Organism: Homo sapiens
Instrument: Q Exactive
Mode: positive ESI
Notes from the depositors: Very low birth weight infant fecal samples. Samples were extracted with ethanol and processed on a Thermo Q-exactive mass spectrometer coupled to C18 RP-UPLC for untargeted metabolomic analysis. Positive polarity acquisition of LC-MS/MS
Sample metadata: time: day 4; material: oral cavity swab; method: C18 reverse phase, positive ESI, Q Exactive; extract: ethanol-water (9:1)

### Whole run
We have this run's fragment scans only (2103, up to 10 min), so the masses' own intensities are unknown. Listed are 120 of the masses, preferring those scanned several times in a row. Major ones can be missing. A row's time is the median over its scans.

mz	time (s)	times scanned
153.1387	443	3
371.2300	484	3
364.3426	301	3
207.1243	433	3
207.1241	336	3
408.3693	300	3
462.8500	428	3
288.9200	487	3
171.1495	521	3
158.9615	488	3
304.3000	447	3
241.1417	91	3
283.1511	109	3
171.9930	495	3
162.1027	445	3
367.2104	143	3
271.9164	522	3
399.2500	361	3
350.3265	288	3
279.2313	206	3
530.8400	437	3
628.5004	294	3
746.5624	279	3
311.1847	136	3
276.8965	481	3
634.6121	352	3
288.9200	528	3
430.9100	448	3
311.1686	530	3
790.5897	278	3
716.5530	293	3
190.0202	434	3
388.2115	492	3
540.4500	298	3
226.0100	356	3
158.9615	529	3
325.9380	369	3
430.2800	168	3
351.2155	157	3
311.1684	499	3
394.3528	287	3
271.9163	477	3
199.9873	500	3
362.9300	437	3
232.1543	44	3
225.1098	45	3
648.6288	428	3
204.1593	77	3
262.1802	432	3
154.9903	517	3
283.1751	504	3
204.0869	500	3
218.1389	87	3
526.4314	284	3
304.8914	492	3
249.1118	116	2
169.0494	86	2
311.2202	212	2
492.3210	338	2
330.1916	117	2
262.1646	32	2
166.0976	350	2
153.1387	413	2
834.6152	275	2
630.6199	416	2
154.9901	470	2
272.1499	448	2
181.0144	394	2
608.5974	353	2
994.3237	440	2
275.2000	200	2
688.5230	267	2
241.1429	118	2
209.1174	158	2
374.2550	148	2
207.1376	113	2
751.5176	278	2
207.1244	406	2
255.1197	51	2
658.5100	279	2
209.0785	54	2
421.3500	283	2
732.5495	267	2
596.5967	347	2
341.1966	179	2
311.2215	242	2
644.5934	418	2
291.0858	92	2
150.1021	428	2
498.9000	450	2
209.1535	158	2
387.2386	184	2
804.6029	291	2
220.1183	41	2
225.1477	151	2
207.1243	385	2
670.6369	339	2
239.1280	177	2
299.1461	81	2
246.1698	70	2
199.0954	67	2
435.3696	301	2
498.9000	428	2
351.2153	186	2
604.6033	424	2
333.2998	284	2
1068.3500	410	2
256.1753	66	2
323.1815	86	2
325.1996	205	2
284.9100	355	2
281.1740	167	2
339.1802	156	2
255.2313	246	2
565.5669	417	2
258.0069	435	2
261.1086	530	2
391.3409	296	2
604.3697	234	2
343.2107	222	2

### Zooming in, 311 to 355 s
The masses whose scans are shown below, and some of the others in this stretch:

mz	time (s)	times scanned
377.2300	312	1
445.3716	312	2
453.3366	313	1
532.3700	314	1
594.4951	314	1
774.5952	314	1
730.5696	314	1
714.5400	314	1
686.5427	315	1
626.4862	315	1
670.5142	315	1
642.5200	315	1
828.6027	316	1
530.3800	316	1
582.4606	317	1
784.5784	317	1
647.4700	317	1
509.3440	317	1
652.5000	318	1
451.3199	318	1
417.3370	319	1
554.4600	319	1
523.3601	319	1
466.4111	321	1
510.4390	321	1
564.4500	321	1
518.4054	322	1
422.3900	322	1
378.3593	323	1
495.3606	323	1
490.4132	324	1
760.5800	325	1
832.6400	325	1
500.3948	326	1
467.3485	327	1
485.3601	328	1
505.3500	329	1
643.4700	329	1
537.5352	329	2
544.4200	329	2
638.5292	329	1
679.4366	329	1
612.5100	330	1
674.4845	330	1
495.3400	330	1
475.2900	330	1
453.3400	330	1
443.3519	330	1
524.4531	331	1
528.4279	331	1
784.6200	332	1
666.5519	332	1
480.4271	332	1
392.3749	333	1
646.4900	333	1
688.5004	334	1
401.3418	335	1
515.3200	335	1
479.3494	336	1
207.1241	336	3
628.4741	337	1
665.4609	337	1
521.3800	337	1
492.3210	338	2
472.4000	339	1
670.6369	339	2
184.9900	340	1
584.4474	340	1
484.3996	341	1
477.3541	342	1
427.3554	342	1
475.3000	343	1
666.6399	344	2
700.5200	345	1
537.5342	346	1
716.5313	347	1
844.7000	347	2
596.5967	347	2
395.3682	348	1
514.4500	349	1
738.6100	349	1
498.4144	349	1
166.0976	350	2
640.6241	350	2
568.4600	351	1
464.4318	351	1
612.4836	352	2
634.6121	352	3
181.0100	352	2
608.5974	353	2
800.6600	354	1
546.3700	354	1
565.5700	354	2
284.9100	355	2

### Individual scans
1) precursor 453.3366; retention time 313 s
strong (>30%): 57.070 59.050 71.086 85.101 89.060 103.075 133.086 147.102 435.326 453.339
The ion is C30H45O3+. This scan alone may not settle the call.
Annotated peaks: m/z 57.070 C4H9+ | m/z 59.050 C3H7O+ | m/z 71.086 C5H11+ | m/z 85.101 C6H13+ | m/z 103.075 C5H11O2+ | m/z 147.102 C7H15O3+ | m/z 435.326 C30H43O2+ (H2O lost) | m/z 453.339 C30H45O3+ (precursor)

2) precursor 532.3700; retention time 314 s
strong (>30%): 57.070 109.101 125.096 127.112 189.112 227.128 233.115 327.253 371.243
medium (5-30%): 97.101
Fragments with one fitting formula: 109.101 C8H13+, 97.101 C7H13+, 57.070 C4H9+.

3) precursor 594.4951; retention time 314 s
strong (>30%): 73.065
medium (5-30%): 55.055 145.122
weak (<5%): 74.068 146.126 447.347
Best ion formula, uncertain: C32H68NO8+.
Structure candidates for C32H64O8 [M+NH4]+, most likely first: 1,6,11,16,21,26,31,36-octaoxacyclotetracontane, C1CCOCCCCOCCCCOCCCCOCCCCOCCCCOCCCCOCCCCOC1 0.32 | not listed 0.68
Annotated peaks: m/z 55.055 C4H7+ | m/z 73.065 C4H9O+ | m/z 145.122 C8H17O2+

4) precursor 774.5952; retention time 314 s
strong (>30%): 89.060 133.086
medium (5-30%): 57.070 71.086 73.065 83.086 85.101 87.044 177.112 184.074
Best ion formula, uncertain: C39H84NO13+.
Structure candidates for C39H80O13 [M+NH4]+, most likely first: CCCCCCCCCCCCCCCOCCOCCOCCOCCOCCOCCOCCOCCOCCOCCOCCOCCO 0.49 | not listed 0.51
Annotated peaks: m/z 57.070 C4H9+ | m/z 71.086 C5H11+ | m/z 73.065 C4H9O+ | m/z 83.086 C6H11+ | m/z 85.101 C6H13+ | m/z 87.044 C4H7O2+ | m/z 89.060 C4H9O2+ | m/z 133.086 C6H13O3+ | m/z 177.112 C8H17O4+

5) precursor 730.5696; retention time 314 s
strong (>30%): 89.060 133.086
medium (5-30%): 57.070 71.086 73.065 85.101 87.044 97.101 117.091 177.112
[M+NH4]+ of C37H76O12; a weak lead is CCCCCCCCCCCCCCCOCCOCCOCCOCCOCCOCCOCCOCCOCCOCCOCCO or something close to it.
Annotated peaks: m/z 57.070 C4H9+ | m/z 71.086 C5H11+ | m/z 73.065 C4H9O+ | m/z 85.101 C6H13+ | m/z 87.044 C4H7O2+ | m/z 89.060 C4H9O2+ | m/z 97.101 C7H13+ | m/z 117.091 C6H13O2+ | m/z 133.086 C6H13O3+ | m/z 177.112 C8H17O4+

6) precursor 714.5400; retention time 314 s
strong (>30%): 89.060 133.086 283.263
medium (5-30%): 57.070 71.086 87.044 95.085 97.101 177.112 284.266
[M+NH4]+ of C36H72O12; a weak lead is CCCCCCCCCCCCCCCC(=O)OCCOCCOCCOCCOCCOCCOCCOCCOCCOCCO or something close to it.
Annotated peaks: m/z 57.070 C4H9+ | m/z 71.086 C5H11+ | m/z 87.044 C4H7O2+ | m/z 89.060 C4H9O2+ | m/z 95.085 C7H11+ | m/z 97.101 C7H13+ | m/z 133.086 C6H13O3+ | m/z 177.112 C8H17O4+ | m/z 283.263 C18H35O2+

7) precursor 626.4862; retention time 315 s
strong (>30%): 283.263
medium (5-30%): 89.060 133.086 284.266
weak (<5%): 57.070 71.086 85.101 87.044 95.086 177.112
Likely CCCCCCCCCCCCCCCC(=O)OCCOCCOCCOCCOCCOCCOCCOCCO or a close isomer (C32H64O10, [M+NH4]+).
Annotated peaks: m/z 89.060 C4H9O2+ | m/z 133.086 C6H13O3+ | m/z 283.263 C18H35O2+

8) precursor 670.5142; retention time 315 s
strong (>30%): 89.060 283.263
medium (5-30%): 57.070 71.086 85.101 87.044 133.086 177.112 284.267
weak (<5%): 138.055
Likely CCCCCCCCCCCCCCCC(=O)OCCOCCOCCOCCOCCOCCOCCOCCOCCO or a close isomer (C34H68O11, [M+NH4]+).
Annotated peaks: m/z 57.070 C4H9+ | m/z 71.086 C5H11+ | m/z 85.101 C6H13+ | m/z 87.044 C4H7O2+ | m/z 89.060 C4H9O2+ | m/z 133.086 C6H13O3+ | m/z 177.112 C8H17O4+ | m/z 283.263 C18H35O2+

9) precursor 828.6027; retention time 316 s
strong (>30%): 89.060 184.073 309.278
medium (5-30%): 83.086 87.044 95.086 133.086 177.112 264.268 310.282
Fragments with one fitting formula: 95.086 C7H11+, 89.060 C4H9O2+, 87.044 C4H7O2+, 83.086 C6H11+. Often a marker: 89.060 (polyethylene glycol unit); isomers are possible.

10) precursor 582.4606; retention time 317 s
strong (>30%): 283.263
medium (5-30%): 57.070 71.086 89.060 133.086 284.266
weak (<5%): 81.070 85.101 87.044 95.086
Likely CCCCCCCCCCCCCCCC(=O)OCCOCCOCCOCCOCCOCCOCCO or a close isomer (C30H60O9, [M+NH4]+).
Annotated peaks: m/z 57.070 C4H9+ | m/z 71.086 C5H11+ | m/z 89.060 C4H9O2+ | m/z 133.086 C6H13O3+ | m/z 283.263 C18H35O2+

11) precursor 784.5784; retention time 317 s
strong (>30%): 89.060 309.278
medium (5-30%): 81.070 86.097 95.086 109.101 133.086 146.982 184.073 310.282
C40H82NO13+; most likely C40H78O13 as [M+NH4]+. No structure assigned. This scan alone may not settle the call.
Structure candidates for C40H78O13 [M+NH4]+, most likely first: CCCCCCCCC=CCCCCCCCC(=O)OCCOCCOCCOCCOCCOCCOCCOCCOCCOCCOCCO (in silico) 0.16 | not listed 0.84
Annotated peaks: m/z 81.070 C6H9+ | m/z 89.060 C4H9O2+ | m/z 95.086 C7H11+ | m/z 109.101 C8H13+ | m/z 133.086 C6H13O3+ | m/z 309.278 C20H37O2+

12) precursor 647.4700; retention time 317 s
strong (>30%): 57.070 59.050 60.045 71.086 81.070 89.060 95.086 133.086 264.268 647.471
C33H68NaO10+; most likely C33H68O10 as [M+Na]+. No structure assigned. Likely class: Organooxygen compounds. Another ion of the same compound would help confirm this.
Annotated peaks: m/z 57.070 C4H9+ | m/z 59.050 C3H7O+ | m/z 71.086 C5H11+ | m/z 81.070 C6H9+ | m/z 89.060 C4H9O2+ | m/z 95.086 C7H11+ | m/z 133.086 C6H13O3+ | m/z 647.471 C33H68NaO10+ (precursor)

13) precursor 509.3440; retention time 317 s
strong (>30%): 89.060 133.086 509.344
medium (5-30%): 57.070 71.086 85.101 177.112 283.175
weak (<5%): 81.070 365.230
Best ion formula, uncertain: C27H50NaO7+.
Annotated peaks: m/z 57.070 C4H9+ | m/z 71.086 C5H11+ | m/z 81.070 C6H9+ | m/z 85.101 C6H13+ | m/z 283.175 C12H27O7+ | m/z 365.230 C19H34NaO5+ | m/z 509.344 C27H50NaO7+ (precursor)

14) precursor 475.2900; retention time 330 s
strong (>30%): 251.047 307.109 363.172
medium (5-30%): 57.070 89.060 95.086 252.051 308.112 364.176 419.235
Fragments with one fitting formula: 95.086 C7H11+, 89.060 C4H9O2+, 57.070 C4H9+.

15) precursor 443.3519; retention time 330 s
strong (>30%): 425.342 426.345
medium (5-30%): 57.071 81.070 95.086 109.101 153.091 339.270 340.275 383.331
C29H47O3+; most likely C29H46O3 as [M+H]+. No structure assigned.
Structure candidates for C29H46O3 [M+H]+, most likely first: 7-Oxocholesteryl acetate, CC(=O)OC1CCC2(C)C(=CC(=O)C3C2CCC2(C)C(C(C)CCCC(C)C)CCC32)C1 0.24 | CC(=O)C1(O)CCC2(C)C(=CC(=O)C3C2CCC2(C)C(C(C)CCCC(C)C)CCC32)C1 0.04 | not listed 0.72
Annotated peaks: m/z 57.071 C4H9+ | m/z 81.070 C6H9+ | m/z 95.086 C7H11+ | m/z 109.101 C8H13+ | m/z 153.091 C9H13O2+ | m/z 339.270 C24H35O+ | m/z 340.275 C24H36O+• | m/z 383.331 C27H43O+ (C2H4O2 lost) | m/z 425.342 C29H45O2+ (H2O lost)

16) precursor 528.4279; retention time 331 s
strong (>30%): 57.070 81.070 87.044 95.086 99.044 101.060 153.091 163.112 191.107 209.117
Best ion formula, uncertain: C30H58NO6+.
Annotated peaks: m/z 57.070 C4H9+ | m/z 81.070 C6H9+ | m/z 87.044 C4H7O2+ | m/z 95.086 C7H11+ | m/z 99.044 C5H7O2+ | m/z 101.060 C5H9O2+ | m/z 153.091 C9H13O2+ | m/z 163.112 C11H15O+ | m/z 191.107 C12H15O2+ | m/z 209.117 C12H17O3+

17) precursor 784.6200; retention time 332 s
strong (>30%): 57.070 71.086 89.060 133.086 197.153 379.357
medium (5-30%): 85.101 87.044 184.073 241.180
Fragments with one fitting formula: 89.060 C4H9O2+, 87.044 C4H7O2+, 85.101 C6H13+, 71.086 C5H11+, 57.070 C4H9+. Often a marker: 89.060 (polyethylene glycol unit); isomers are possible.

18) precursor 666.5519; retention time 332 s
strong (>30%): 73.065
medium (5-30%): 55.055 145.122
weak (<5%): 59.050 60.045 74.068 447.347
Ranked ion formulas (unconfirmed): C36H76NO9+ 0.64. If C36H76NO9+: assigned product ions: 145.122 C8H17O2+, 73.065 C4H9O+, 55.055 C4H7+.

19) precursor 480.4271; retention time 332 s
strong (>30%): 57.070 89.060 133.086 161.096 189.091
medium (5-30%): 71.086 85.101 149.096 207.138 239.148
C26H58NO6+; most likely C26H54O6 as [M+NH4]+. No structure assigned. Likely class: Organooxygen compounds. This scan alone may not settle the call.
Structure candidates for C26H54O6 [M+NH4]+, most likely first: CCCCCCCCCCCCCOCC(C)OCC(C)OCC(C)OCCOCCO 0.25 | CCCCCCCCCCCCCCOCC(C)OCC(C)OCCOCCOCCO 0.04 | not listed 0.71
Annotated peaks: m/z 57.070 C4H9+ | m/z 71.086 C5H11+ | m/z 85.101 C6H13+ | m/z 149.096 C10H13O+ | m/z 161.096 C11H13O+ | m/z 207.138 C13H19O2+ | m/z 239.148 C10H23O6+

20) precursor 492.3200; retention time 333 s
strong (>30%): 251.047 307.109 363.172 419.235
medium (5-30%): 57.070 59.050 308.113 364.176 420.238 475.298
[M+NH4]+ of C28H43O4P; best candidate, uncertain: bis(2,4-ditert-butylphenyl) hydrogen phosphate, CC(C)(C)c1ccc(OP(=O)(O)Oc2ccc(C(C)(C)C)cc2C(C)(C)C)c(C(C)(C)C)c1. Likely class: Organic phosphoric acids and derivatives.
Structure candidates for C28H43O4P [M+NH4]+, most likely first: bis(2,4-ditert-butylphenyl) hydrogen phosphate, CC(C)(C)c1ccc(OP(=O)(O)Oc2ccc(C(C)(C)C)cc2C(C)(C)C)c(C(C)(C)C)c1 0.63 | bis(2,6-ditert-butylphenyl) hydrogen phosphate, CC(C)(C)c1cccc(C(C)(C)C)c1OP(=O)(O)Oc1c(C(C)(C)C)cccc1C(C)(C)C 0.04 | bis(3,5-ditert-butylphenyl) hydrogen phosphate, CC(C)(C)c1cc(OP(=O)(O)Oc2cc(C(C)(C)C)cc(C(C)(C)C)c2)cc(C(C)(C)C)c1 0.03 | not listed 0.30
Annotated peaks: m/z 57.070 C4H9+ | m/z 59.050 C3H7O+ | m/z 251.047 C12H12O4P+ | m/z 307.109 C16H20O4P+ | m/z 363.172 C20H28O4P+ | m/z 419.235 C24H36O4P+ (C4H11N lost) | m/z 475.298 C28H44O4P+ (NH3 lost)

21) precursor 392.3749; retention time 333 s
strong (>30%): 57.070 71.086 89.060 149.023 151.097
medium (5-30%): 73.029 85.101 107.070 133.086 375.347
[M+NH4]+ of C22H46O4; a weak lead is 2-[2-(2-hexadecoxyethoxy)ethoxy]ethanol, CCCCCCCCCCCCCCCCOCCOCCOCCO or something close to it.
Annotated peaks: m/z 57.070 C4H9+ | m/z 71.086 C5H11+ | m/z 73.029 C3H5O2+ | m/z 85.101 C6H13+ | m/z 107.070 C4H11O3+ | m/z 151.097 C6H15O4+ | m/z 375.347 C22H47O4+ (NH3 lost)

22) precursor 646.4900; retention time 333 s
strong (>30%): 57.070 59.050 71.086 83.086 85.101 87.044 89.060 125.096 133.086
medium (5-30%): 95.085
The ion is C35H68NO9+. This scan alone may not settle the call.
Annotated peaks: m/z 57.070 C4H9+ | m/z 59.050 C3H7O+ | m/z 71.086 C5H11+ | m/z 83.086 C6H11+ | m/z 85.101 C6H13+ | m/z 87.044 C4H7O2+ | m/z 95.085 C7H11+ | m/z 125.096 C8H13O+

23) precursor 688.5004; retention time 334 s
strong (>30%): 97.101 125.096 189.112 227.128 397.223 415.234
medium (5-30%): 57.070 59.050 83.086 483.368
Best ion formula, uncertain: C37H70NO10+.
Annotated peaks: m/z 57.070 C4H9+ | m/z 59.050 C3H7O+ | m/z 83.086 C6H11+ | m/z 97.101 C7H13+ | m/z 125.096 C8H13O+ | m/z 189.112 C9H17O4+ | m/z 227.128 C12H19O4+ | m/z 415.234 C21H35O8+ | m/z 483.368 C28H51O6+

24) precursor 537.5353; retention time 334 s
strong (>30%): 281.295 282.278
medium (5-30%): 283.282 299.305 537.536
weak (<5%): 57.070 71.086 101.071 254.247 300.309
[M+H]+ of C34H68N2O2; a weak lead is N-[2-(hexadecanoylamino)ethyl]hexadecanamide, CCCCCCCCCCCCCCCC(=O)NCCNC(=O)CCCCCCCCCCCCCCC or something close to it.
Annotated peaks: m/z 281.295 C18H37N2+ | m/z 282.278 C18H36NO+ | m/z 299.305 C18H39N2O+ | m/z 537.536 C34H69N2O2+ (precursor)

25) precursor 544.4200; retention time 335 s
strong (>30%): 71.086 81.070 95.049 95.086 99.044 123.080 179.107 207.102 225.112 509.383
C30H58NO7+; most likely C30H54O7 as [M+NH4]+. No structure assigned.
Annotated peaks: m/z 71.086 C5H11+ | m/z 81.070 C6H9+ | m/z 95.049 C6H7O+ | m/z 95.086 C7H11+ | m/z 99.044 C5H7O2+ | m/z 123.080 C8H11O+ | m/z 179.107 C11H15O2+ | m/z 207.102 C12H15O3+ | m/z 225.112 C12H17O4+ | m/z 509.383 C30H53O6+ (H2O + NH3 lost)

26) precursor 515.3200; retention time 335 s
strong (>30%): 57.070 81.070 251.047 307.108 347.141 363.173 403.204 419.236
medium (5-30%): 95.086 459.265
Fragments with one fitting formula: 95.086 C7H11+, 81.070 C6H9+, 57.070 C4H9+.

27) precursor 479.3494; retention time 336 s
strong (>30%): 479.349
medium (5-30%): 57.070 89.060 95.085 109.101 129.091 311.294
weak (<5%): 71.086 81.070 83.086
C30H48NaO3+; most likely C30H48O3 as [M+Na]+. No structure assigned. This scan alone may not settle the call.
Structure candidates for C30H48O3 [M+Na]+, most likely first: Testosterone undecanoate, CCCCCCCCCCC(=O)OC1CCC2C3CCC4=CC(=O)CCC4(C)C3CCC12C 0.34 | Nandrolone laurate, CCCCCCCCCCCC(=O)OC1CCC2C3CCC4=CC(=O)CCC4C3CCC12C 0.18 | CC(=CCC(=O)C1=C(C)C(=O)C(C)=C(C)C1=O)CCCC(C)CCCC(C)CCCC(C)C 0.06 | CC(C)CCCC(C)C1CCC2C3CCC4CC5(CCC4(C)C3CCC12C)CC(=O)OC5=O 0.03 | not listed 0.39
Annotated peaks: m/z 57.070 C4H9+ | m/z 71.086 C5H11+ | m/z 81.070 C6H9+ | m/z 83.086 C6H11+ | m/z 95.085 C7H11+ | m/z 109.101 C8H13+ | m/z 129.091 C7H13O2+ | m/z 311.294 C20H39O2+ | m/z 479.349 C30H48NaO3+ (precursor)

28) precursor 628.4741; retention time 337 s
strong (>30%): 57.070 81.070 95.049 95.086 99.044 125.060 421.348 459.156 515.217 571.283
Fragments with one fitting formula: 99.044 C5H7O2+, 95.086 C7H11+, 81.070 C6H9+, 57.070 C4H9+.

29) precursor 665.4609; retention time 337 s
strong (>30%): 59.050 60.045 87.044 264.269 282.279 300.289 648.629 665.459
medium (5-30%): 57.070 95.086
The ion is C36H66NaO9+. This scan alone may not settle the call.

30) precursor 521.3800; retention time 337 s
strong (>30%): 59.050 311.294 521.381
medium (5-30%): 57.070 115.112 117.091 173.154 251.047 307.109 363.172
Best ion formula, uncertain: C29H54NaO6+.
Annotated peaks: m/z 57.070 C4H9+ | m/z 59.050 C3H7O+ | m/z 115.112 C7H15O+ | m/z 117.091 C6H13O2+ | m/z 173.154 C10H21O2+ | m/z 311.294 C20H39O2+ | m/z 521.381 C29H54NaO6+ (precursor)

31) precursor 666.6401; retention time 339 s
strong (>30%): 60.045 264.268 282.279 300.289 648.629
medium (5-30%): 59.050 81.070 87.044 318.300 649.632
Tentatively the lipid Cer 42:1;O3 (C42H83NO4, [M+H]+).
Annotated peaks: m/z 59.050 C3H7O+ | m/z 60.045 C2H6NO+ | m/z 81.070 C6H9+ | m/z 87.044 C4H7O2+ | m/z 264.268 C18H34N+ | m/z 282.279 C18H36NO+ | m/z 300.289 C18H38NO2+ | m/z 318.300 C18H40NO3+ | m/z 648.629 C42H82NO3+ (H2O lost)

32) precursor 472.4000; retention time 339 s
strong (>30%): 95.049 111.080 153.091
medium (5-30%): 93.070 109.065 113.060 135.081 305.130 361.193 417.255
Best ion formula, uncertain: C27H54NO5+. This scan alone may not settle the call.
Annotated peaks: m/z 93.070 C7H9+ | m/z 95.049 C6H7O+ | m/z 109.065 C7H9O+ | m/z 111.080 C7H11O+ | m/z 113.060 C6H9O2+ | m/z 135.081 C9H11O+ | m/z 153.091 C9H13O2+

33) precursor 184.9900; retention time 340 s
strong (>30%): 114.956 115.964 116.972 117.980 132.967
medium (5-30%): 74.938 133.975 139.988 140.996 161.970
Reads as inorganic or metal-containing ion.

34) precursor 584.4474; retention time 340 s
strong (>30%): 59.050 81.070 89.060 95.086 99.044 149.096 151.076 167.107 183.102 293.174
Best ion formula, uncertain: C33H62NO7+.
Annotated peaks: m/z 59.050 C3H7O+ | m/z 81.070 C6H9+ | m/z 95.086 C7H11+ | m/z 99.044 C5H7O2+ | m/z 149.096 C10H13O+ | m/z 151.076 C9H11O2+ | m/z 167.107 C10H15O2+ | m/z 183.102 C10H15O3+ | m/z 293.174 C17H25O4+

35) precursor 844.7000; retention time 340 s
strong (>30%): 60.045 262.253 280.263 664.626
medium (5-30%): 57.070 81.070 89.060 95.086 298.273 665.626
Fragments with one fitting formula: 95.086 C7H11+, 89.060 C4H9O2+, 81.070 C6H9+, 60.045 C2H6NO+, 57.070 C4H9+. Often a marker: 89.060 (polyethylene glycol unit); isomers are possible.

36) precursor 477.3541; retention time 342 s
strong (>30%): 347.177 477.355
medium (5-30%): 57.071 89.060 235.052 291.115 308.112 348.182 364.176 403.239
Best ion formula, uncertain: C27H50NaO5+. This scan alone may not settle the call.

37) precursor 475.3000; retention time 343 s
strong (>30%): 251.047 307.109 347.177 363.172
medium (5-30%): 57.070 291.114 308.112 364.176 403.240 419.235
C28H44O4P+; most likely C28H43O4P as [M+H]+. No structure assigned.
Annotated peaks: m/z 57.070 C4H9+ | m/z 251.047 C12H12O4P+ | m/z 291.114 C16H20O3P+ | m/z 307.109 C16H20O4P+ | m/z 347.177 C20H28O3P+ | m/z 363.172 C20H28O4P+ | m/z 403.240 C24H36O3P+ (C4H8O lost) | m/z 419.235 C24H36O4P+ (C4H8 lost)

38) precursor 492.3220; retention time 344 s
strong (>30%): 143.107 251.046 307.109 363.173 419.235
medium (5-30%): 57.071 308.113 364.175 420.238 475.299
[M+NH4]+ of C28H43O4P; best candidate, uncertain: bis(2,4-ditert-butylphenyl) hydrogen phosphate, CC(C)(C)c1ccc(OP(=O)(O)Oc2ccc(C(C)(C)C)cc2C(C)(C)C)c(C(C)(C)C)c1.
Structure candidates for C28H43O4P [M+NH4]+, most likely first: bis(2,4-ditert-butylphenyl) hydrogen phosphate, CC(C)(C)c1ccc(OP(=O)(O)Oc2ccc(C(C)(C)C)cc2C(C)(C)C)c(C(C)(C)C)c1 0.62 | bis(2,6-ditert-butylphenyl) hydrogen phosphate, CC(C)(C)c1cccc(C(C)(C)C)c1OP(=O)(O)Oc1c(C(C)(C)C)cccc1C(C)(C)C 0.04 | bis(3,5-ditert-butylphenyl) hydrogen phosphate, CC(C)(C)c1cc(OP(=O)(O)Oc2cc(C(C)(C)C)cc(C(C)(C)C)c2)cc(C(C)(C)C)c1 0.03 | not listed 0.31
Annotated peaks: m/z 57.071 C4H9+ | m/z 251.046 C12H12O4P+ | m/z 307.109 C16H20O4P+ | m/z 363.173 C20H28O4P+ | m/z 419.235 C24H36O4P+ (C4H11N lost) | m/z 475.299 C28H44O4P+ (NH3 lost)

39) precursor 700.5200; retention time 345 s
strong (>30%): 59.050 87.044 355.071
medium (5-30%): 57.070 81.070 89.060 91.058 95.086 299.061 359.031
Fragments with one fitting formula: 95.086 C7H11+, 89.060 C4H9O2+, 87.044 C4H7O2+, 81.070 C6H9+, 59.050 C3H7O+, 57.070 C4H9+. Often a marker: 89.060 (polyethylene glycol unit); isomers are possible.

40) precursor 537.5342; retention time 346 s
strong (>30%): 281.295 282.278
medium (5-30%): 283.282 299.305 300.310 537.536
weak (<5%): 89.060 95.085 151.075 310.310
[M+H]+ of C34H68N2O2; a weak lead is N-[2-(hexadecanoylamino)ethyl]hexadecanamide, CCCCCCCCCCCCCCCC(=O)NCCNC(=O)CCCCCCCCCCCCCCC or something close to it. Likely class: Fatty Acyls.
Annotated peaks: m/z 281.295 C18H37N2+ | m/z 282.278 C18H36NO+ | m/z 299.305 C18H39N2O+ | m/z 537.536 C34H69N2O2+ (precursor)

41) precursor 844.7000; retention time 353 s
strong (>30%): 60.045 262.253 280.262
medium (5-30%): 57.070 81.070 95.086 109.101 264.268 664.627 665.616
Fragments with one fitting formula: 109.101 C8H13+, 95.086 C7H11+, 81.070 C6H9+, 60.045 C2H6NO+, 57.070 C4H9+.

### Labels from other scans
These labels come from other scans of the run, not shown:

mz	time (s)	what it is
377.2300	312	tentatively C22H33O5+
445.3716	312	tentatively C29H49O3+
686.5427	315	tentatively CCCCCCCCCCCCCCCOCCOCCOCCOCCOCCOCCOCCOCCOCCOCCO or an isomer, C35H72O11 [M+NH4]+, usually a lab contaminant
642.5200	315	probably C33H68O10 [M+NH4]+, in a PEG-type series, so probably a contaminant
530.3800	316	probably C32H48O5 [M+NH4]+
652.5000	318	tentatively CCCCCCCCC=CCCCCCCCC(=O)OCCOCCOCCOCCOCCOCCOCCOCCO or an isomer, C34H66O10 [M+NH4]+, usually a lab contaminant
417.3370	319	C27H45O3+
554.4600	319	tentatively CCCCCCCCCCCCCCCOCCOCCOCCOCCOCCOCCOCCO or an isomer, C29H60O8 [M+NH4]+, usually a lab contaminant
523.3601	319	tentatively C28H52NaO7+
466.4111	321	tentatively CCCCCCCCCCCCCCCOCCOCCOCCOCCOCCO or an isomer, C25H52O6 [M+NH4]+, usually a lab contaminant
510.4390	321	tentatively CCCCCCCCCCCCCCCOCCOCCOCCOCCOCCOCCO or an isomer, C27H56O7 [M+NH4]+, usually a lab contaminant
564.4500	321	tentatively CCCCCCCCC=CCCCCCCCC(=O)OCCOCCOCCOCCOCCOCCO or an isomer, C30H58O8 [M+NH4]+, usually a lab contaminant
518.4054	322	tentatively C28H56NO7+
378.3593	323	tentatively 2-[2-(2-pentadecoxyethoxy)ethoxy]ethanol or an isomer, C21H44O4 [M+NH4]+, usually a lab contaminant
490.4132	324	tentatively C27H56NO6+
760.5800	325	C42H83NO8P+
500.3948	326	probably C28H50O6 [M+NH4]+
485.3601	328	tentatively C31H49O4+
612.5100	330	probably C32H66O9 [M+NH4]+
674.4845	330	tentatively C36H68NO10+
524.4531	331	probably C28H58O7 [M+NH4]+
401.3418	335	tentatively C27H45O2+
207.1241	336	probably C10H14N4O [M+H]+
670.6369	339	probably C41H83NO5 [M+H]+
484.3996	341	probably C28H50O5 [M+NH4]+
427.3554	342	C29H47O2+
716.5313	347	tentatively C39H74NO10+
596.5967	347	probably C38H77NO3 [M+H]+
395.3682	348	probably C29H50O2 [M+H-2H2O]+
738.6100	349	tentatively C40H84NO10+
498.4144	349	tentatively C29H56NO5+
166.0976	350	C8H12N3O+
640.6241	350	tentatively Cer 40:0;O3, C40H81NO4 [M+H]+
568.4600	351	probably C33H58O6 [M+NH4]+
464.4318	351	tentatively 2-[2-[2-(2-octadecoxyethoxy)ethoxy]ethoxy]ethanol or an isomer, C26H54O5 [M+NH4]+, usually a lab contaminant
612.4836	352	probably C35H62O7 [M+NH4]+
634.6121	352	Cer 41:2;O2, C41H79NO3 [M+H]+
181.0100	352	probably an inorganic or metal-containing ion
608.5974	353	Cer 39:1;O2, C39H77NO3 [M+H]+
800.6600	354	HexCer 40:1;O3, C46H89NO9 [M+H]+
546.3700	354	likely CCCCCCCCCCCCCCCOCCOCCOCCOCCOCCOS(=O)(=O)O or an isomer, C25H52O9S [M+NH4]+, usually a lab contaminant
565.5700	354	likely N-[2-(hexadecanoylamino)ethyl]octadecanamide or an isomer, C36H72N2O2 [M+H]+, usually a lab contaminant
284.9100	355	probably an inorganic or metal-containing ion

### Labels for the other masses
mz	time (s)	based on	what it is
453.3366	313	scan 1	probably C30H45O3+
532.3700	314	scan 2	unknown
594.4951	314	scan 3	tentatively C32H68NO8+
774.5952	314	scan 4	tentatively C39H84NO13+, in a PEG-type series, so probably a contaminant
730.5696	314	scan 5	tentatively CCCCCCCCCCCCCCCOCCOCCOCCOCCOCCOCCOCCOCCOCCOCCOCCO or an isomer, C37H76O12 [M+NH4]+, usually a lab contaminant
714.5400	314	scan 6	tentatively CCCCCCCCCCCCCCCC(=O)OCCOCCOCCOCCOCCOCCOCCOCCOCCOCCO or an isomer, C36H72O12 [M+NH4]+, usually a lab contaminant
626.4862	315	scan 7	likely CCCCCCCCCCCCCCCC(=O)OCCOCCOCCOCCOCCOCCOCCOCCO or an isomer, C32H64O10 [M+NH4]+, usually a lab contaminant
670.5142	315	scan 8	likely CCCCCCCCCCCCCCCC(=O)OCCOCCOCCOCCOCCOCCOCCOCCOCCO or an isomer, C34H68O11 [M+NH4]+, usually a lab contaminant
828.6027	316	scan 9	unknown
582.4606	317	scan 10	likely CCCCCCCCCCCCCCCC(=O)OCCOCCOCCOCCOCCOCCOCCO or an isomer, C30H60O9 [M+NH4]+, usually a lab contaminant
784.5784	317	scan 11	probably C40H78O13 [M+NH4]+
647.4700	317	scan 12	probably C33H68O10 [M+Na]+
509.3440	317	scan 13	tentatively C27H50NaO7+
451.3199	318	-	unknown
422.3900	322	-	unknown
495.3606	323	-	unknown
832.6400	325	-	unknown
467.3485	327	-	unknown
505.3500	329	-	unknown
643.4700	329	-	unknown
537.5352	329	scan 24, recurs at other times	tentatively N-[2-(hexadecanoylamino)ethyl]hexadecanamide or an isomer, C34H68N2O2 [M+H]+, usually a lab contaminant (perhaps background, or a peak's tail)
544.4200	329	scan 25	probably C30H54O7 [M+NH4]+
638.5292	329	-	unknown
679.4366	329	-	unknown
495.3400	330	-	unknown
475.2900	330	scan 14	unknown
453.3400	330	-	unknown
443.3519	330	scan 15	probably C29H46O3 [M+H]+
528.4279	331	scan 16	tentatively C30H58NO6+
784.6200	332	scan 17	unknown
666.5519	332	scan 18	unknown
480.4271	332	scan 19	probably C26H54O6 [M+NH4]+
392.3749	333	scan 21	tentatively 2-[2-(2-hexadecoxyethoxy)ethoxy]ethanol or an isomer, C22H46O4 [M+NH4]+, usually a lab contaminant
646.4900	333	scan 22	probably C35H68NO9+
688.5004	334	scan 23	tentatively C37H70NO10+
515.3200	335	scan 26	unknown
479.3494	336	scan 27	probably C30H48O3 [M+Na]+
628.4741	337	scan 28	unknown
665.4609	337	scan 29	probably C36H66NaO9+
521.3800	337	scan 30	tentatively C29H54NaO6+
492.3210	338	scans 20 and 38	tentatively bis(2,4-ditert-butylphenyl) hydrogen phosphate, C28H43O4P [M+NH4]+, usually a lab contaminant
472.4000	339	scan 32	tentatively C27H54NO5+
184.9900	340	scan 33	probably an inorganic or metal-containing ion
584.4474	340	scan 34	tentatively C33H62NO7+
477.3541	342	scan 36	tentatively C27H50NaO5+
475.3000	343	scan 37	probably C28H43O4P [M+H]+
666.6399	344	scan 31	tentatively Cer 42:1;O3, C42H83NO4 [M+H]+
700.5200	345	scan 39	unknown
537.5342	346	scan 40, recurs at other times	tentatively N-[2-(hexadecanoylamino)ethyl]hexadecanamide or an isomer, C34H68N2O2 [M+H]+, usually a lab contaminant (perhaps background, or a peak's tail)
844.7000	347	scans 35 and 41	unknown
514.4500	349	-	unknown